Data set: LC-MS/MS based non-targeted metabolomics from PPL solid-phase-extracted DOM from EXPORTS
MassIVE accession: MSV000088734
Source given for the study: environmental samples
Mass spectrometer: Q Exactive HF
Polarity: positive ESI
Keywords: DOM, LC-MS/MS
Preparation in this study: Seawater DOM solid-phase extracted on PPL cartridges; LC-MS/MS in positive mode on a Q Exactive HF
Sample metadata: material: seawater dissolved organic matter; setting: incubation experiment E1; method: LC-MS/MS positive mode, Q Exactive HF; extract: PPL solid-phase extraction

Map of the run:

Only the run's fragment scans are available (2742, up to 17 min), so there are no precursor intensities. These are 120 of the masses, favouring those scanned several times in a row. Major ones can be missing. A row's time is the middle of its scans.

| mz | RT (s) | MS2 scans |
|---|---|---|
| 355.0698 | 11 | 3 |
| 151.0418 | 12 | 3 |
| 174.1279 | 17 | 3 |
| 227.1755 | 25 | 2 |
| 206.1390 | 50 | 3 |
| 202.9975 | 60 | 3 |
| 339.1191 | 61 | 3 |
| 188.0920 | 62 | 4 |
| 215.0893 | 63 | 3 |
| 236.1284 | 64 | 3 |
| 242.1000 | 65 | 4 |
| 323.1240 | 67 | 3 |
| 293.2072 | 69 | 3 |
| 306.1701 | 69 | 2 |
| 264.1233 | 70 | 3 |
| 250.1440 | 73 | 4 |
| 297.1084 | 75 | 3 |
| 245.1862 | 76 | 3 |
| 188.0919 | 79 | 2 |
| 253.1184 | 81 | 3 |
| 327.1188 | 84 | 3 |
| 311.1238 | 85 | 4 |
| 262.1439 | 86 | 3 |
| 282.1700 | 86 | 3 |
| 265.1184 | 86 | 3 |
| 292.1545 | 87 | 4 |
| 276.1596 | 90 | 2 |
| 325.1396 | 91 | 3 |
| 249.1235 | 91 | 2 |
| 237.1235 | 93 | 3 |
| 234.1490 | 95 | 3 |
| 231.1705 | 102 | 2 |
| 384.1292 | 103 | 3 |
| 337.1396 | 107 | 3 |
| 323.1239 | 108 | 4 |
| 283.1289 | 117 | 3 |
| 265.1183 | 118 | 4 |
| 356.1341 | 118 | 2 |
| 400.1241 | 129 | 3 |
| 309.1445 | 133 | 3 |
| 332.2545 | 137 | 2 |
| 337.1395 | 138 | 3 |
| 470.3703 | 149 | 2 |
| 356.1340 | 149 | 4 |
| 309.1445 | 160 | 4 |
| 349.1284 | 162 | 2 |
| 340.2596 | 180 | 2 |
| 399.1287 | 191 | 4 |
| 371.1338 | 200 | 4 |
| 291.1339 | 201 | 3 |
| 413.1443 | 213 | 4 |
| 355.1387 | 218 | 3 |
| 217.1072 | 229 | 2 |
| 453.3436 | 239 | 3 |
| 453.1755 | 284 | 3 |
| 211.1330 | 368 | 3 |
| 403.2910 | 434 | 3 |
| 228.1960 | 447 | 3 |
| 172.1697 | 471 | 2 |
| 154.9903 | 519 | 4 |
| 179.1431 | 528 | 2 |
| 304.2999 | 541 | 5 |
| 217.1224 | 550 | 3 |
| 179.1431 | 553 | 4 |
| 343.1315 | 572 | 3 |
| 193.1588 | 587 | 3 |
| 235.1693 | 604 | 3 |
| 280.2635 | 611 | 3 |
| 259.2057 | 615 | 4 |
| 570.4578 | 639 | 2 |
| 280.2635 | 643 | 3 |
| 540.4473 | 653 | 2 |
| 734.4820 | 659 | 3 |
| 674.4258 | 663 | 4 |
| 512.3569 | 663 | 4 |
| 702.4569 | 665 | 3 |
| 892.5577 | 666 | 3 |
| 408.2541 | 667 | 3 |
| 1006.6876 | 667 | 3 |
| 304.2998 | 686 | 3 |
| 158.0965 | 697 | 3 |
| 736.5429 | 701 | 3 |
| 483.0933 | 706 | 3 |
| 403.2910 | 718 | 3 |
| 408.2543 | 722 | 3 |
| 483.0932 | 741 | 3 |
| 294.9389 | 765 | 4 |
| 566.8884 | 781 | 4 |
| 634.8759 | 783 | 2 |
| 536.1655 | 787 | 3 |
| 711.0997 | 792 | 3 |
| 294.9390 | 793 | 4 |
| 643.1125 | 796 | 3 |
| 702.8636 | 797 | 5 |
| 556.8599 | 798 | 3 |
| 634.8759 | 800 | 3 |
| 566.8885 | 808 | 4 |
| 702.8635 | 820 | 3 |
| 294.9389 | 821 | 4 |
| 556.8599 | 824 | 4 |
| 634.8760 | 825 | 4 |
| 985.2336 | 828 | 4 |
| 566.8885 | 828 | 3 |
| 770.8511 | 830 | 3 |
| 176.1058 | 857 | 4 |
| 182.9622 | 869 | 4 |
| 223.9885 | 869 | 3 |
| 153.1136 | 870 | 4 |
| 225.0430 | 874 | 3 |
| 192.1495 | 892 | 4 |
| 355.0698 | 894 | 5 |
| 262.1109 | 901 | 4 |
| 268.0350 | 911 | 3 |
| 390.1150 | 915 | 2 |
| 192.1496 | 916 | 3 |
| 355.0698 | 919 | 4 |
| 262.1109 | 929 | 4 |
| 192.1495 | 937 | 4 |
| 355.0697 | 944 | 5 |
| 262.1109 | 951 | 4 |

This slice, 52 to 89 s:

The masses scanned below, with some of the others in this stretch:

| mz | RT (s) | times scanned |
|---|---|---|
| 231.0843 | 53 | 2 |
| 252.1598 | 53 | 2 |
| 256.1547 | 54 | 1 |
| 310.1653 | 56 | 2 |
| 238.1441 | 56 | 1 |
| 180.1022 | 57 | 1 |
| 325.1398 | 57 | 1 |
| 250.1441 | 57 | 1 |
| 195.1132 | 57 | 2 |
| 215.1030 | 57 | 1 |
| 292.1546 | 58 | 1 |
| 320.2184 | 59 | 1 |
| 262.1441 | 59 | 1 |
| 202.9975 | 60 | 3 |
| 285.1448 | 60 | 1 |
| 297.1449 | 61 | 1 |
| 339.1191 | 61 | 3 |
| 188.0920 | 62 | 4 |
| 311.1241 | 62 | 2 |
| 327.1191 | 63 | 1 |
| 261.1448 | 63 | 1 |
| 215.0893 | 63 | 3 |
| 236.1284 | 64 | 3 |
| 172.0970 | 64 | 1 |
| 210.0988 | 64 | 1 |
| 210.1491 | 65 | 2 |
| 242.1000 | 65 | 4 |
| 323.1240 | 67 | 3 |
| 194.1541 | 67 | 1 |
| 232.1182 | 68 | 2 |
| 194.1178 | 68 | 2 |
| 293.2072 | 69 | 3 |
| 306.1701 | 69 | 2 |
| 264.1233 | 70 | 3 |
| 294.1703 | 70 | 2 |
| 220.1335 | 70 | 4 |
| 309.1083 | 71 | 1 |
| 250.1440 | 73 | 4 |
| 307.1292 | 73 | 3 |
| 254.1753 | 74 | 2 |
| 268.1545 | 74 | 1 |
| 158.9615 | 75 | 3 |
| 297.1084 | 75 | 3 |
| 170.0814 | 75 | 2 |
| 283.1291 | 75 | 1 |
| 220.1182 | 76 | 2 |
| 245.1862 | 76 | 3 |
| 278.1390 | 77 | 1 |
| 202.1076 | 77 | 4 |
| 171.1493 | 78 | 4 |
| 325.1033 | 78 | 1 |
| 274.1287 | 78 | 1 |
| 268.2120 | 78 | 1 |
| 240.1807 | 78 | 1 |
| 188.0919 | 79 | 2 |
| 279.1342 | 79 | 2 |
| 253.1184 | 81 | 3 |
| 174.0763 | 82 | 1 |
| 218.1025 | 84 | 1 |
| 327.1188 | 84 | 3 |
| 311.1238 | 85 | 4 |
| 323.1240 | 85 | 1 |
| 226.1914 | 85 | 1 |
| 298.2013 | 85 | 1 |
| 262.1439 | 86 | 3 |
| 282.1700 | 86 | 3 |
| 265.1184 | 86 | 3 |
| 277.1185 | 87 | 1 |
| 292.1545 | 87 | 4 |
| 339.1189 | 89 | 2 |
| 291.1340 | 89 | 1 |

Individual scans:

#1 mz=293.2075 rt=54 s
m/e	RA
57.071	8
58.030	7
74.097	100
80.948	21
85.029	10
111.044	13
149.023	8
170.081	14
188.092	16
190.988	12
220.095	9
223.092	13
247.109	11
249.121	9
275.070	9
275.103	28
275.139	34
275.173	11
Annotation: By mass alone: 85.029 C4H5O2+, 74.097 C4H12N+, 57.071 C4H9+. No confident formula. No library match.

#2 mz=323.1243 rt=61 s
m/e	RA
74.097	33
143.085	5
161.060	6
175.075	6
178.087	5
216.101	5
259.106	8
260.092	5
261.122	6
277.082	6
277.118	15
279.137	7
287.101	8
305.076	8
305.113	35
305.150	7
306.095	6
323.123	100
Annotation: Losses from the precursor: C2H6O to 277.082. The ion is C15H19N2O6+.

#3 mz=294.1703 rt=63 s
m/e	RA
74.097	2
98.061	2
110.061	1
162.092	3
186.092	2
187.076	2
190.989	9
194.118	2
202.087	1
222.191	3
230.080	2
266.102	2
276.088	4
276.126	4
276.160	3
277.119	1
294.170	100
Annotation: Losses from the precursor: H2O to 276.160. Best ion formula, uncertain: C16H24NO4+. A better scan would help confirm this.

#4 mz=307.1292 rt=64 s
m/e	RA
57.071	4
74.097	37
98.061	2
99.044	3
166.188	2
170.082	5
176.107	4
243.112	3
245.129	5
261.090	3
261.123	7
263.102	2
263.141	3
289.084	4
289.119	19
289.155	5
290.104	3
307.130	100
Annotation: Losses from the precursor: H2O to 289.119. Best ion formula, uncertain: C15H19N2O5+. A better scan would help confirm this.
Chance of each structure for C15H18N2O5 [M+H]+:
- COc1ccc(CCN2C(=O)NC(CCC(=O)O)C2=O)cc1: 0.11
- other: 0.89

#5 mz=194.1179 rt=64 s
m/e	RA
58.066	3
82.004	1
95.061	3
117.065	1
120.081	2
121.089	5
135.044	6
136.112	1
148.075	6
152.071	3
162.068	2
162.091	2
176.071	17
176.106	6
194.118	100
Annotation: Losses from the precursor: CH4O to 162.091, C3H6 to 152.071, C2H6O to 148.075, C3H9N to 135.044. Fragments: 152.071 C8H10NO2+, 148.075 C9H10NO+, 135.044 C8H7O2+. The ion is C11H16NO2+.

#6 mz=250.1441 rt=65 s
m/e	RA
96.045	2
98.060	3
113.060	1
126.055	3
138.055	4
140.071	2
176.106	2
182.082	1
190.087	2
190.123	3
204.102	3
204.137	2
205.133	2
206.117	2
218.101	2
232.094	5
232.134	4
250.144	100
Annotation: Losses from the precursor: H2O to 232.134, C2H6O to 204.102, C2H4O2 to 190.123, C5H8 to 182.082. Peaks explained: 232.134 C14H18NO2+, 204.102 C12H14NO2+, 138.055 C7H8NO2+, 126.055 C6H8NO2+. The ion is C14H20NO3+.

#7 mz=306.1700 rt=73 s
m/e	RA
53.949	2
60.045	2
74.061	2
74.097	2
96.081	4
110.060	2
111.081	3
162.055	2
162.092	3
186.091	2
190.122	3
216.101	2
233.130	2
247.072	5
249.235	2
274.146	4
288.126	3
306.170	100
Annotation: Peaks explained: 111.081 C7H11O+, 96.081 C6H10N+. Best ion formula, uncertain: C17H24NO4+.

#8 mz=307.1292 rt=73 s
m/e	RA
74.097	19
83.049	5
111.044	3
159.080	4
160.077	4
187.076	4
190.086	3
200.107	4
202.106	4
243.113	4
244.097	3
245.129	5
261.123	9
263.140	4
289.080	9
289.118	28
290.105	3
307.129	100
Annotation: Peaks explained: 289.118 C15H17N2O4+, 245.129 C14H17N2O2+, 243.113 C14H15N2O2+, 159.080 C11H11O+, 83.049 C5H7O+, 74.097 C4H12N+. The ion is C15H19N2O5+.

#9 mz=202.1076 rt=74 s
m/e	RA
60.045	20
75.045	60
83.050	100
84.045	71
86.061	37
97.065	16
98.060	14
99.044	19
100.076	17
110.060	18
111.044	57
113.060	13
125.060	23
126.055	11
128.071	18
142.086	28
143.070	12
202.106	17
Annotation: Fragment formulas: 111.044 C6H7O2+, 84.045 C4H6NO+, 83.050 C5H7O+, 75.045 C3H7O2+. The ion is C9H16NO4+.

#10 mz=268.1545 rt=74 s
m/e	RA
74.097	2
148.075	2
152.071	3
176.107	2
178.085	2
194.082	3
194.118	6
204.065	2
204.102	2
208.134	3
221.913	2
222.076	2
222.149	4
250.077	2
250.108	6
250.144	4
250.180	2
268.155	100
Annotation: Losses from the precursor: H2O to 250.144, CH2O2 to 222.149, C2H4O2 to 208.134. Fragment formulas: 250.144 C14H20NO3+, 194.118 C11H16NO2+. Ion C14H22NO4+, likely [M+H]+ of C14H21NO4; structure open.
Chance of each structure for C14H21NO4 [M+H]+:
- Aspersitin, CCC(C)C(=O)C1=C(N)C(C)(O)C(=O)C(C)=C1OC: 0.14
- other: 0.86

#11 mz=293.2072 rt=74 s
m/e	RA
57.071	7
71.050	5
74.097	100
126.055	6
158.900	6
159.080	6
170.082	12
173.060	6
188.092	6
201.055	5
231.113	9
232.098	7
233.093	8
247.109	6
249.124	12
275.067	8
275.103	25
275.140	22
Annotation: Best ion formula, uncertain: C13H29N2O5+. Another ion of the same compound would help confirm this.

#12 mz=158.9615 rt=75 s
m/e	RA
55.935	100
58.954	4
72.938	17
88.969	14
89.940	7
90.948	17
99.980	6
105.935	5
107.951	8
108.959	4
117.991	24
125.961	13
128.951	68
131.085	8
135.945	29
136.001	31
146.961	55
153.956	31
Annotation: Reads as salt cluster ion.

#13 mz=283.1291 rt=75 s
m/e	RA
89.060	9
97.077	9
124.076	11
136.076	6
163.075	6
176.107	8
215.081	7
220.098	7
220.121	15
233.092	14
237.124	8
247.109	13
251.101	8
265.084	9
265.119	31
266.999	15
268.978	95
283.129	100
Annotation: Losses from the precursor: H2O to 265.119, 2 H2O to 247.109. Fragment formulas: 265.119 C13H17N2O4+, 247.109 C13H15N2O3+, 233.092 C12H13N2O3+. Best ion formula, uncertain: C13H19N2O5+.

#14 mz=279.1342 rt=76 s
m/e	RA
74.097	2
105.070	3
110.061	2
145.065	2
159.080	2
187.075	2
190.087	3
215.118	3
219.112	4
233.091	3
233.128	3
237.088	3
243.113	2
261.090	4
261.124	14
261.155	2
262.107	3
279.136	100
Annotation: Assigned ions: 261.124 C14H17N2O3+, 237.088 C11H13N2O4+, 233.128 C13H17N2O2+, 215.118 C13H15N2O+, 190.087 C11H12NO2+, 105.070 C8H9+. Best ion formula, uncertain: C14H19N2O4+.

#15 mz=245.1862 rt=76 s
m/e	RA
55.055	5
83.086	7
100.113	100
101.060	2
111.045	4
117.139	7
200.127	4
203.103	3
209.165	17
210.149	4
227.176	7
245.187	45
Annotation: Fragments: 209.165 C12H21N2O+, 117.139 C6H17N2+, 100.113 C6H14N+. Ion C12H25N2O3+, likely [M+H]+ of C12H24N2O3; structure open.
Chance of each structure for C12H24N2O3 [M+H]+:
- 6-(6-aminohexylamino)-6-oxohexanoic acid, NCCCCCCNC(=O)CCCCC(=O)O (in silico): 0.22
- other: 0.78

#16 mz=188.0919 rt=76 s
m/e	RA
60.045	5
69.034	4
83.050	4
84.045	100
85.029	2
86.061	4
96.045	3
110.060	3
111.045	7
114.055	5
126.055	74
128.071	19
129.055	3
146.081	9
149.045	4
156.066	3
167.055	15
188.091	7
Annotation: Peaks explained: 126.055 C6H8NO2+, 84.045 C4H6NO+. The ion is C8H14NO4+. Class: Organooxygen compounds.

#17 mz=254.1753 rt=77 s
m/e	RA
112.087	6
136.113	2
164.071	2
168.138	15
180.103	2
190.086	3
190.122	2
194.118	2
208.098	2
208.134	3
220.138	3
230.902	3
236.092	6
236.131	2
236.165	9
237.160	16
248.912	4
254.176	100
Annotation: Losses from the precursor: H2O to 236.165, C2H6O to 208.134. The ion is C14H24NO3+. Another ion of the same compound would help confirm this.

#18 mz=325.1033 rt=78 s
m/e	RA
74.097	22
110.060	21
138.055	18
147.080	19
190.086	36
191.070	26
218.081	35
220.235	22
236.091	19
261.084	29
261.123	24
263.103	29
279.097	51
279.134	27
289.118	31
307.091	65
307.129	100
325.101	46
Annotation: Best ion formula, uncertain: C14H17N2O7+. A better scan would help confirm this.

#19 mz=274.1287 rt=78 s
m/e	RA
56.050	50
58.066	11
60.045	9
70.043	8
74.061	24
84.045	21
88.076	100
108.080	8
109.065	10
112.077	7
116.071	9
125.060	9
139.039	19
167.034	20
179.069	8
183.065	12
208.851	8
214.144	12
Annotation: Losses from the precursor: C3H9NO2 to 183.065. Fragments: 88.076 C4H10NO+, 56.050 C3H6N+. Best ion formula, uncertain: C12H20NO6+.

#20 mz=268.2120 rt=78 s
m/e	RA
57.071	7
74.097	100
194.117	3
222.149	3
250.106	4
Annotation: Best ion formula, uncertain: C12H30NO5+.

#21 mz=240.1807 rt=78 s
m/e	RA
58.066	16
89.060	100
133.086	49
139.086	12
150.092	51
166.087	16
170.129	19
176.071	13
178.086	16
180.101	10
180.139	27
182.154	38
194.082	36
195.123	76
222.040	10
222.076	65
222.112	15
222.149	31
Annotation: Losses from the precursor: C2H7N to 195.123. Fragments: 195.123 C8H19O5+, 89.060 C4H9O2+. Best ion formula, uncertain: C10H26NO5+.

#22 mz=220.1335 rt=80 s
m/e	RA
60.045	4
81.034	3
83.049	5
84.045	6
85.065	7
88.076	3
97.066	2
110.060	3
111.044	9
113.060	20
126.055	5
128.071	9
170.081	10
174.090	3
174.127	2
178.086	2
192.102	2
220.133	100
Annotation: Losses from the precursor: C2H4 to 192.102, C3H6 to 178.086. Assigned ions: 128.071 C6H10NO2+, 113.060 C6H9O2+, 111.044 C6H7O2+, 85.065 C5H9O+. Ion C13H18NO2+, likely [M+H]+ of C13H17NO2; structure open.

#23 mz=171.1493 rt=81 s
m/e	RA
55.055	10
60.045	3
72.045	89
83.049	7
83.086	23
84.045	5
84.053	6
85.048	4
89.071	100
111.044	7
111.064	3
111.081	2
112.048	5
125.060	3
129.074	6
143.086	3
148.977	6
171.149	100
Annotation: Assigned ions: 89.071 C3H9N2O+, 83.086 C6H11+, 72.045 C3H6NO+, 55.055 C4H7+. Ion C9H19N2O+, likely [M+H]+ of C9H18N2O; structure open.
Chance of each structure for C9H18N2O [M+H]+:
- 3-Cyclohexyl-1,1-dimethylurea, CN(C)C(=O)NC1CCCCC1: 0.14
- other: 0.86

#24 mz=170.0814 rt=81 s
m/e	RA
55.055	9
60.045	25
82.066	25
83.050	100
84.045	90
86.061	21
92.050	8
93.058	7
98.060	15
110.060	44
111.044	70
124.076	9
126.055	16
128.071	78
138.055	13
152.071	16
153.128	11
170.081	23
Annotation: Assigned ions: 128.071 C6H10NO2+, 84.045 C4H6NO+, 83.050 C5H7O+. The ion is C8H12NO3+. May be an in-source fragment.

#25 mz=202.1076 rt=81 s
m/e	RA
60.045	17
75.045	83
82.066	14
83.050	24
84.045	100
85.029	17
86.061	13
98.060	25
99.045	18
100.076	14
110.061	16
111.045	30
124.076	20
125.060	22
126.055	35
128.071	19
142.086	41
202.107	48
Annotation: Fragments: 142.086 C7H12NO2+, 84.045 C4H6NO+, 75.045 C3H7O2+. The ion is C9H16NO4+.

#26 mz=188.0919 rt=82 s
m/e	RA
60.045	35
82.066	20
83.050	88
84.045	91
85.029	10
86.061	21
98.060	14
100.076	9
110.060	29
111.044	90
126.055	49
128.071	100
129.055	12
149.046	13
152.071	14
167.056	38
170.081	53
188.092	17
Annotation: Assigned product ions: 128.071 C6H10NO2+, 84.045 C4H6NO+. The ion is C8H14NO4+. Class: Organooxygen compounds.

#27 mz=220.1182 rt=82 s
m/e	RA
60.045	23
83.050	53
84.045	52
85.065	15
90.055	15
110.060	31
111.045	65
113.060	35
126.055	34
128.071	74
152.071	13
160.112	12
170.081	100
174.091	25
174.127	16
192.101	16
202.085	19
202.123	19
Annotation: Ion C9H18NO5+, likely [M+H]+ of C9H17NO5; structure open. Class: Organooxygen compounds.

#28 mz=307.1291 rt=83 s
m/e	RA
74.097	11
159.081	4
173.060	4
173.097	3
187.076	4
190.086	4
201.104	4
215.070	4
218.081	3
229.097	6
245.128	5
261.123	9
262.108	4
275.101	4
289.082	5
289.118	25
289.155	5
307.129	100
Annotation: Fragment formulas: 289.118 C15H17N2O4+, 261.123 C14H17N2O3+, 215.070 C13H11O3+, 74.097 C4H12N+. The ion is C15H19N2O5+.
Chance of each structure for C15H18N2O5 [M+H]+:
- COC1=C(C)C(=O)C2=C(C1=O)C1CN(C)C(=O)C(O)(C2)N1C: 0.05
- COC1=C(C)C(=O)C2=C(C1=O)C1CN(C)C(=O)C(C2O)N1C: 0.05
- other: 0.90

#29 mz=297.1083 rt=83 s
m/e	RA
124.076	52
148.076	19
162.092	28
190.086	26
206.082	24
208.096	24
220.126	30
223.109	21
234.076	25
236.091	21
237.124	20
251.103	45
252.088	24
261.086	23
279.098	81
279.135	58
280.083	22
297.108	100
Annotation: Assigned ions: 279.098 C13H15N2O5+, 251.103 C12H15N2O4+, 234.076 C12H12NO4+, 190.086 C11H12NO2+, 162.092 C10H12NO+, 124.076 C7H10NO+. The ion is C13H17N2O6+.
Chance of each structure for C13H16N2O6 [M+H]+:
- NC(=O)CC(NC(Cc1ccc(O)cc1)C(=O)O)C(=O)O: 0.20
- NC(Cc1ccc(O)cc1C(=O)C(N)CC(=O)O)C(=O)O: 0.04
- other: 0.76

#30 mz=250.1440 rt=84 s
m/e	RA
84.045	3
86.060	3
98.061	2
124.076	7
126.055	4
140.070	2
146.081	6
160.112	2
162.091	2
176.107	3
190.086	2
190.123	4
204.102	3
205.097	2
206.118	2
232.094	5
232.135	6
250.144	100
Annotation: Assigned product ions: 190.123 C12H16NO+, 146.081 C6H12NO3+, 124.076 C7H10NO+. The ion is C14H20NO3+.

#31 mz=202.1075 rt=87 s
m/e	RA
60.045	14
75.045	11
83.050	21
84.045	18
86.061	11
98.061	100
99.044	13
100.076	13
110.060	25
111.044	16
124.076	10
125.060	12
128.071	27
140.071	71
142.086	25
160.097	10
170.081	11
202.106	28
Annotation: Assigned ions: 140.071 C7H10NO2+, 98.061 C5H8NO+. The ion is C9H16NO4+.

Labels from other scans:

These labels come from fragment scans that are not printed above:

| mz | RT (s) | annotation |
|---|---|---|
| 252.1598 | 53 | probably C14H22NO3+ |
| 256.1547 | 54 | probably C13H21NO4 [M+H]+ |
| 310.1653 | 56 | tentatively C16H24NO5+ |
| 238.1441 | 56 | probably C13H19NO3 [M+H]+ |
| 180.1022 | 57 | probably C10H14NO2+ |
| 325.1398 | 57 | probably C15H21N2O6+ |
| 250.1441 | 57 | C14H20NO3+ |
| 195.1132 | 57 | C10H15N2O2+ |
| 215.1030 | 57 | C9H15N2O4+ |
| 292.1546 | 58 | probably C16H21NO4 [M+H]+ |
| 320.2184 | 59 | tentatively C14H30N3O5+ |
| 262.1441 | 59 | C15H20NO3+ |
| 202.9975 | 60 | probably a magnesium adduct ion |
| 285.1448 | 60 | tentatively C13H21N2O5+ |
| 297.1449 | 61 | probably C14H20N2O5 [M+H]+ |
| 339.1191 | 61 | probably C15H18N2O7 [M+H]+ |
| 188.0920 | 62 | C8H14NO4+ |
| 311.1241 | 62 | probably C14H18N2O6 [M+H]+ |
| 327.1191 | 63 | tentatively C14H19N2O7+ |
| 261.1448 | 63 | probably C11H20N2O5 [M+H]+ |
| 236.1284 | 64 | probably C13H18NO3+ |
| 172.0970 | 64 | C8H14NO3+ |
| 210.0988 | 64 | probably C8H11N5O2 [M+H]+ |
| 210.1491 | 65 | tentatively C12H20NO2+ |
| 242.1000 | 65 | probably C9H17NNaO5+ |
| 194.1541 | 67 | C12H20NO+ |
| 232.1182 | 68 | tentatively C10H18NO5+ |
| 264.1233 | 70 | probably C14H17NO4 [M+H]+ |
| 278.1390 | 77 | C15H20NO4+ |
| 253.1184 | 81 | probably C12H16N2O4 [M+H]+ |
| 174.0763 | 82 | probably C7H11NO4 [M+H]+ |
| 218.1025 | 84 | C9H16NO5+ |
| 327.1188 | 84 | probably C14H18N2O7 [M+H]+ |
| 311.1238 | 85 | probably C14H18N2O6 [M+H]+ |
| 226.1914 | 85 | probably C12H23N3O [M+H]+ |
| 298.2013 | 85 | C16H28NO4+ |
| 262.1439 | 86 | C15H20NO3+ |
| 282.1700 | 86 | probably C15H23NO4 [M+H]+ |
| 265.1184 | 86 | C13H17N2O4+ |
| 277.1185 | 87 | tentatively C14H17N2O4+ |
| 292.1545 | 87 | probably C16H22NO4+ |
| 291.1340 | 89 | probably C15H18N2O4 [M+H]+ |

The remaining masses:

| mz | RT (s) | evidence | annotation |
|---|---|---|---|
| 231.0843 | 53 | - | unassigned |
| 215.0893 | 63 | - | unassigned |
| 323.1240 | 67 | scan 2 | probably C15H19N2O6+ |
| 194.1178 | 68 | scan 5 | C11H16NO2+ |
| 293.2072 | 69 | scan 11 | tentatively C13H29N2O5+ |
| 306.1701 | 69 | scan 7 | tentatively C17H24NO4+ |
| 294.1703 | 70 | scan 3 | tentatively C16H24NO4+ |
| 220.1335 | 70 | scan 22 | probably C13H17NO2 [M+H]+ |
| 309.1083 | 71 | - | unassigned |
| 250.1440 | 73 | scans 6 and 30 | C14H20NO3+ |
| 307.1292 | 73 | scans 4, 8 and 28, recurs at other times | tentatively C15H19N2O5+ (perhaps background, or a peak's tail) |
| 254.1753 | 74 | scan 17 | probably C14H24NO3+ |
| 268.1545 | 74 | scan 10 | probably C14H21NO4 [M+H]+ |
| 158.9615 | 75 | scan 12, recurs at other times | probably a salt cluster ion (perhaps background, or a peak's tail) |
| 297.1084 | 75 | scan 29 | C13H17N2O6+ |
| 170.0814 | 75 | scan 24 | C8H12NO3+ |
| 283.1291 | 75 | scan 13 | tentatively C13H19N2O5+ |
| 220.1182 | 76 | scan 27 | probably C9H17NO5 [M+H]+ |
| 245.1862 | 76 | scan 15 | probably C12H24N2O3 [M+H]+ |
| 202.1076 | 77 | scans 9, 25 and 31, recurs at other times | C9H16NO4+ (perhaps background, or a peak's tail) |
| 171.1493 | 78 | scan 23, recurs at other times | probably C9H18N2O [M+H]+ (perhaps background, or a peak's tail) |
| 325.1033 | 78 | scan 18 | tentatively C14H17N2O7+ |
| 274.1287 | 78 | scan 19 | tentatively C12H20NO6+ |
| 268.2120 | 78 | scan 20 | tentatively C12H30NO5+ |
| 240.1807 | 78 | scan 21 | tentatively C10H26NO5+, in a PEG-type series, so probably a contaminant |
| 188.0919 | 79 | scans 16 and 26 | C8H14NO4+ |
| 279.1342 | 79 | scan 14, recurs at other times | tentatively C14H19N2O4+ (perhaps background, or a peak's tail) |
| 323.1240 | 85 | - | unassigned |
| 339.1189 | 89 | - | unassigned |